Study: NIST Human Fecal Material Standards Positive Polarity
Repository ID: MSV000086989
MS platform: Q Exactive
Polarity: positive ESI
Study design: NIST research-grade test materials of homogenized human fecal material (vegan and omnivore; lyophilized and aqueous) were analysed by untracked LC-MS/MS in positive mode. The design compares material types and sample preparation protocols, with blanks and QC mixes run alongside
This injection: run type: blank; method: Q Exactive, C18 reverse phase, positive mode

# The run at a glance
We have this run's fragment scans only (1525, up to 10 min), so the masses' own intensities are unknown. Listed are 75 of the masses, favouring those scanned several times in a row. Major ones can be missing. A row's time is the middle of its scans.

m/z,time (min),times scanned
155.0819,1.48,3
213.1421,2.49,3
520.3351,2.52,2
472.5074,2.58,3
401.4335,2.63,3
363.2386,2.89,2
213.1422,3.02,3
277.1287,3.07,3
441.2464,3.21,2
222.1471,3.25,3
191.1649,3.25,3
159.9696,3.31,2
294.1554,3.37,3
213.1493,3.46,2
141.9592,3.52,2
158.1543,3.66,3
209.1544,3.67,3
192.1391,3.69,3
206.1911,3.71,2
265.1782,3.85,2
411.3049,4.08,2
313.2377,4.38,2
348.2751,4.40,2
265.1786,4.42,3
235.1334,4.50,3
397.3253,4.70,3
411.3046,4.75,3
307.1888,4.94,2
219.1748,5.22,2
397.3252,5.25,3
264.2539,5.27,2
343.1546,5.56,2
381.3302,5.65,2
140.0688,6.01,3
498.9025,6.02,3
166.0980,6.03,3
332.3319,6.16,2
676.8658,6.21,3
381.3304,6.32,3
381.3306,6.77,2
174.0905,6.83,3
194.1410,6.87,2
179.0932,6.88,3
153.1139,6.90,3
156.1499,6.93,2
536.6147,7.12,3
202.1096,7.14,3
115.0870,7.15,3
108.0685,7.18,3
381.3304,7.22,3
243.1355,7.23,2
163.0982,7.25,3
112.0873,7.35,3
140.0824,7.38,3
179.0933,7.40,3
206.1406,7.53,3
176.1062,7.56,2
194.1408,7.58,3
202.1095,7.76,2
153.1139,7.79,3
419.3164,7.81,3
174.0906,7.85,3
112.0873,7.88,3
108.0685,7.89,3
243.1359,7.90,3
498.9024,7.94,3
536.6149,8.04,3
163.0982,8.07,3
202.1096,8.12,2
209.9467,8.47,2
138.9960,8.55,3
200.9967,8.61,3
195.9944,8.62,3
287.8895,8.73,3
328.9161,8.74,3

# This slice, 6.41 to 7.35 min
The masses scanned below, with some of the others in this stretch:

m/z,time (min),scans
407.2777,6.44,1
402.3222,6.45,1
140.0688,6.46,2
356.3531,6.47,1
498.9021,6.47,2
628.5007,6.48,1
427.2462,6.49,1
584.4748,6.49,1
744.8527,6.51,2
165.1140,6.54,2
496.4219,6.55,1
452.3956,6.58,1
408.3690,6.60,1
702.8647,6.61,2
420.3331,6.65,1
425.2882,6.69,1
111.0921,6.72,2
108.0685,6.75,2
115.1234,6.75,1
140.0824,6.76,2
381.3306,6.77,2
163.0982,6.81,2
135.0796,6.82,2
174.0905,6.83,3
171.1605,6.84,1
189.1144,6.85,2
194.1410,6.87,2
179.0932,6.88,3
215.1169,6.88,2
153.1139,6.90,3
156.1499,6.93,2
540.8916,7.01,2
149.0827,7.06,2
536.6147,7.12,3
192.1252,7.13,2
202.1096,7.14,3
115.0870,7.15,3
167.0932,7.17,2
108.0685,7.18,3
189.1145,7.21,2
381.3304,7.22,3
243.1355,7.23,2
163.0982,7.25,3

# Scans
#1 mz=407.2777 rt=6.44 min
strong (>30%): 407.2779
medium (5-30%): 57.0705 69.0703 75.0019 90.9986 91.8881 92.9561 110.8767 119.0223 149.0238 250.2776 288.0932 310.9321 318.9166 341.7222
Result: Ion formula probably C22H40NaO5+. Another ion of the same compound would help confirm this.

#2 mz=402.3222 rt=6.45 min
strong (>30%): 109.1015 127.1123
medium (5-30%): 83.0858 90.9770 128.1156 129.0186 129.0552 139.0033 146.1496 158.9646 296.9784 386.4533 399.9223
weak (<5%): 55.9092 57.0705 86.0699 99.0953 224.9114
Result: C22H44NO5+; most likely C22H40O5 as [M+NH4]+. No structure assigned.
Peaks: 57.0705 C4H9+ | 83.0858 C6H11+ | 109.1015 C8H13+ | 127.1123 C8H15O+ | 129.0186 C5H5O4+ | 129.0552 C6H9O3+

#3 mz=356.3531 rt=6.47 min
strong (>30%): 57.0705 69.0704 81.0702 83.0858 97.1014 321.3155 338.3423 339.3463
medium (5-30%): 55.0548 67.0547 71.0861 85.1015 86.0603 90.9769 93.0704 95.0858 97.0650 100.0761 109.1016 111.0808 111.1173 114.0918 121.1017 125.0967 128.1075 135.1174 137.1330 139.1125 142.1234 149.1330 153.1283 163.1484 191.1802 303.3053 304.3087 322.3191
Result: C22H46NO2+; most likely C22H45NO2 as [M+H]+. No structure assigned.
Peaks: 55.0548 C4H7+ | 57.0705 C4H9+ | 67.0547 C5H7+ | 69.0704 C5H9+ | 71.0861 C5H11+ | 81.0702 C6H9+ | 83.0858 C6H11+ | 85.1015 C6H13+ | 86.0603 C4H8NO+ | 93.0704 C7H9+ | 95.0858 C7H11+ | 97.0650 C6H9O+ | 97.1014 C7H13+ | 100.0761 C5H10NO+ | 109.1016 C8H13+ | 111.0808 C7H11O+ | 111.1173 C8H15+ | 114.0918 C6H12NO+ | 121.1017 C9H13+ | 125.0967 C8H13O+ | 128.1075 C7H14NO+ | 135.1174 C10H15+ | 137.1330 C10H17+ | 139.1125 C9H15O+ | 142.1234 C8H16NO+ | 149.1330 C11H17+ | 153.1283 C10H17O+ | 163.1484 C12H19+ | 191.1802 C14H23+ | 303.3053 C22H39+ | 321.3155 C22H41O+ | 338.3423 C22H44NO+

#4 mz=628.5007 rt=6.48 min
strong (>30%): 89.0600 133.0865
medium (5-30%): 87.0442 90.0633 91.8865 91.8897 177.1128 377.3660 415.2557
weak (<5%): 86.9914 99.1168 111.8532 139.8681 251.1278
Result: [M+NH4]+ of C32H66O10; a weak lead is CCCCCCCCCCCCCCOCCOCCOCCOCCOCCOCCOCCOCCOCCO or something close to it.
Peaks: 87.0442 C4H7O2+ | 89.0600 C4H9O2+ | 99.1168 C7H15+ | 133.0865 C6H13O3+ | 177.1128 C8H17O4+ | 251.1278 C14H19O4+ | 415.2557 C18H39O10+

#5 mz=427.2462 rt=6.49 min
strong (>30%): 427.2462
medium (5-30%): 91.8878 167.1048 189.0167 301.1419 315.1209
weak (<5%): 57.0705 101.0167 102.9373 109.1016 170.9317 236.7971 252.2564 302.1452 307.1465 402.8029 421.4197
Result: C24H36NaO5+; most likely C24H36O5 as [M+Na]+. No structure assigned.
Possible structures for C24H36O5 [M+Na]+ (probability): CCCCC(CC)COC(=O)c1ccccc1C(=O)OCC(CC)CCC(C)=O (in silico) 0.08 | 2-O-octanoyl 1-O-octyl benzene-1,2-dicarboxylate, CCCCCCCCOC(=O)c1ccccc1C(=O)OC(=O)CCCCCCC 0.05 | other 0.87
Peaks: 57.0705 C4H9+ | 109.1016 C8H13+ | 167.1048 C8H16NaO2+ | 189.0167 C8H6NaO4+ | 301.1419 C16H22NaO4+ | 315.1209 C16H20NaO5+ | 427.2462 precursor

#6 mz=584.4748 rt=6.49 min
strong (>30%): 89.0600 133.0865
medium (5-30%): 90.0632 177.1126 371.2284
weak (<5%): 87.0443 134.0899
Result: [M+NH4]+ of C30H62O9; a weak lead is CCCCCCCCCCCCCCOCCOCCOCCOCCOCCOCCOCCOCCO or something close to it. Likely class: Organooxygen compounds.
Peaks: 87.0443 C4H7O2+ | 89.0600 C4H9O2+ | 133.0865 C6H13O3+ | 177.1126 C8H17O4+ | 371.2284 C16H35O9+

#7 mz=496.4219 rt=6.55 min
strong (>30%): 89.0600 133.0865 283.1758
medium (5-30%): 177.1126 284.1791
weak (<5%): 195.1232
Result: C26H58NO7+; most likely C26H54O7 as [M+NH4]+. No structure assigned.
Peaks: 195.1232 C8H19O5+ | 283.1758 C12H27O7+

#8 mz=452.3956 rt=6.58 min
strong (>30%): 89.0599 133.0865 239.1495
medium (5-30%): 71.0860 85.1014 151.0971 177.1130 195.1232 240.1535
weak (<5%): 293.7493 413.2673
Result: Likely CCCCCCCCCCCCCCOCCOCCOCCOCCOCCO or a close isomer (C24H50O6, [M+NH4]+).
Peaks: 71.0860 C5H11+ | 85.1014 C6H13+ | 151.0971 C6H15O4+ | 195.1232 C8H19O5+ | 239.1495 C10H23O6+

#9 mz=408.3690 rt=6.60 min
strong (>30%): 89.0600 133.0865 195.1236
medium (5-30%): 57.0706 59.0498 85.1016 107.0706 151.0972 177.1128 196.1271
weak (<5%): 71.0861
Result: [M+NH4]+ of C22H46O5; a weak lead is 2-[2-[2-(2-tetradecoxyethoxy)ethoxy]ethoxy]ethanol, CCCCCCCCCCCCCCOCCOCCOCCOCCO or something close to it.
Peaks: 57.0706 C4H9+ | 59.0498 C3H7O+ | 71.0861 C5H11+ | 85.1016 C6H13+ | 107.0706 C4H11O3+ | 151.0972 C6H15O4+ | 195.1236 C8H19O5+

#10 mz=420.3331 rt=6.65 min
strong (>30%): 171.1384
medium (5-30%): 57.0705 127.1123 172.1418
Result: [M+NH4]+ of C22H42O6, probably Triethylene glycol bis(2-ethylhexanoate), CCCCC(CC)C(=O)OCCOCCOCCOC(=O)C(CC)CCCC.
Possible structures for C22H42O6 [M+NH4]+ (probability): Triethylene glycol bis(2-ethylhexanoate), CCCCC(CC)C(=O)OCCOCCOCCOC(=O)C(CC)CCCC 0.76 | other 0.24
Peaks: 57.0705 C4H9+ | 127.1123 C8H15O+ | 171.1384 C10H19O2+

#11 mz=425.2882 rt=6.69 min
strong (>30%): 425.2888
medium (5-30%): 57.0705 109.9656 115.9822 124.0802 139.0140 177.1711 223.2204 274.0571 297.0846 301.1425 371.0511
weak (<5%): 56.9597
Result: Appears at about the same time as scan 10, and together they fit one molecule, C22H42O6, as [M+NH4]+ there and [M+Na]+ here. So this ion is probably C22H42NaO6+.

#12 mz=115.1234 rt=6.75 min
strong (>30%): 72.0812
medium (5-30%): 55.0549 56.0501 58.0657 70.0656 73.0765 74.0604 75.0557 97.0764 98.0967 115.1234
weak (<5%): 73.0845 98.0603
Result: C6H15N2+; most likely C6H14N2 as [M+H]+. No structure assigned.
Peaks: 55.0549 C4H7+ | 56.0501 C3H6N+ | 58.0657 C3H8N+ | 70.0656 C4H8N+ | 72.0812 C4H10N+ | 73.0765 C3H9N2+ | 98.0967 C6H12N+ | 115.1234 precursor

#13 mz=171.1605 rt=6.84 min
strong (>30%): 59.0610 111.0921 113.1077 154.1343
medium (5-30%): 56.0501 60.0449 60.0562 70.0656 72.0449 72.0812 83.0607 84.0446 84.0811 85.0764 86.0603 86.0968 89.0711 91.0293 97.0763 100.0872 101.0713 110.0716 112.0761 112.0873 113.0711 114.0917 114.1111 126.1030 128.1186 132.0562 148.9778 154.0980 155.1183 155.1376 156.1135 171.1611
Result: Composition C8H19N4+; not identified further.
Peaks: 56.0501 C3H6N+ | 59.0610 C2H7N2+ | 70.0656 C4H8N+ | 72.0812 C4H10N+ | 83.0607 C4H7N2+ | 84.0811 C5H10N+ | 85.0764 C4H9N2+ | 86.0968 C5H12N+ | 97.0763 C5H9N2+ | 100.0872 C4H10N3+ | 111.0921 C6H11N2+ | 112.0873 C5H10N3+ | 113.1077 C6H13N2+ | 126.1030 C6H12N3+ | 128.1186 C6H14N3+ | 154.1343 C8H16N3+ | 171.1611 precursor

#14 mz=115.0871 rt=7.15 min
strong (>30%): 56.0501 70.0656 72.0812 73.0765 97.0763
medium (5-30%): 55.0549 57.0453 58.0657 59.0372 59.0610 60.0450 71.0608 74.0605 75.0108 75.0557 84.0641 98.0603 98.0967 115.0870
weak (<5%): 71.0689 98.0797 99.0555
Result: C5H11N2O+; most likely C5H10N2O as [M+H]+. No structure assigned.
Peaks: 55.0549 C4H7+ | 56.0501 C3H6N+ | 57.0453 C2H5N2+ | 58.0657 C3H8N+ | 59.0610 C2H7N2+ | 60.0450 C2H6NO+ | 70.0656 C4H8N+ | 71.0608 C3H7N2+ | 72.0812 C4H10N+ | 73.0765 C3H9N2+ | 74.0605 C3H8NO+ | 75.0557 C2H7N2O+ | 97.0763 C5H9N2+ | 98.0603 C5H8NO+ | 99.0555 C4H7N2O+ | 115.0870 precursor

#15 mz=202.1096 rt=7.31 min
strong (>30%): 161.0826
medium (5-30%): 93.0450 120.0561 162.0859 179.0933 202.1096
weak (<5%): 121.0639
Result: Composition C10H12N5+; not identified further.
Peaks: 93.0450 C5H5N2+ | 120.0561 C6H6N3+ | 161.0826 C8H9N4+ | 202.1096 precursor

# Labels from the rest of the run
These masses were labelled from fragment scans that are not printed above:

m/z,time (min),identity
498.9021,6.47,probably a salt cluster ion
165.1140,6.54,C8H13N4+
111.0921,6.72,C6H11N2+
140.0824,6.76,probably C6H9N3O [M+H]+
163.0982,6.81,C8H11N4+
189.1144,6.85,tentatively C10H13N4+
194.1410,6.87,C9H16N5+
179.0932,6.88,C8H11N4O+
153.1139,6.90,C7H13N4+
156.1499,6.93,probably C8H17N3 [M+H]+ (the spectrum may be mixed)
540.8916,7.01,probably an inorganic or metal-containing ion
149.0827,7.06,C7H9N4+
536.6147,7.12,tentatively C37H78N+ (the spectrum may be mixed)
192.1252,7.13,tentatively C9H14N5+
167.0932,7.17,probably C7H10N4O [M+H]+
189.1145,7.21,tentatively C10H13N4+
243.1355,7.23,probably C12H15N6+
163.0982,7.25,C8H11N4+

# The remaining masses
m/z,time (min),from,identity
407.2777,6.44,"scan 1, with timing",probably [M+Na]+ of the molecule that gives 402.3222 (C22H40O5)
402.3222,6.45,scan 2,probably C22H40O5 [M+NH4]+
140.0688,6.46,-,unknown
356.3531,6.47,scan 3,probably C22H45NO2 [M+H]+
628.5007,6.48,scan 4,"tentatively CCCCCCCCCCCCCCOCCOCCOCCOCCOCCOCCOCCOCCOCCO or an isomer, C32H66O10 [M+NH4]+, usually a lab contaminant"
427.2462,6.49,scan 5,probably C24H36O5 [M+Na]+
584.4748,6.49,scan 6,"tentatively CCCCCCCCCCCCCCOCCOCCOCCOCCOCCOCCOCCOCCO or an isomer, C30H62O9 [M+NH4]+, usually a lab contaminant"
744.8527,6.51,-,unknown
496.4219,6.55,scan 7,probably C26H54O7 [M+NH4]+
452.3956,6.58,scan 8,"likely CCCCCCCCCCCCCCOCCOCCOCCOCCOCCO or an isomer, C24H50O6 [M+NH4]+, usually a lab contaminant"
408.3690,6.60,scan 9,"tentatively 2-[2-[2-(2-tetradecoxyethoxy)ethoxy]ethoxy]ethanol or an isomer, C22H46O5 [M+NH4]+, usually a lab contaminant"
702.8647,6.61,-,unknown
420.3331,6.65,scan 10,"likely Triethylene glycol bis(2-ethylhexanoate), C22H42O6 [M+NH4]+, usually a lab contaminant"
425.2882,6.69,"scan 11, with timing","probably [M+Na]+ of the molecule that gives 420.3331 (likely Triethylene glycol bis(2-ethylhexanoate)), usually a lab contaminant"
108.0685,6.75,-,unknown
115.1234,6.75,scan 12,probably C6H14N2 [M+H]+
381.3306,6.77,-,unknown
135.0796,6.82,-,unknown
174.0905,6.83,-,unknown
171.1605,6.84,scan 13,C8H19N4+
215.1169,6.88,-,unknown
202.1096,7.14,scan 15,C10H12N5+
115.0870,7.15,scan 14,probably C5H10N2O [M+H]+
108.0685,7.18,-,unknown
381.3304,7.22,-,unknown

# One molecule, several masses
- At 6.45 min, 2 masses probably come from one molecule, C22H40O5: 402.3222 [M+NH4]+ and 407.2777 [M+Na]+.
- At 6.65 min, 2 masses probably come from one molecule, likely Triethylene glycol bis(2-ethylhexanoate) (C22H42O6), usually a lab contaminant: 420.3331 [M+NH4]+ and 425.2882 [M+Na]+.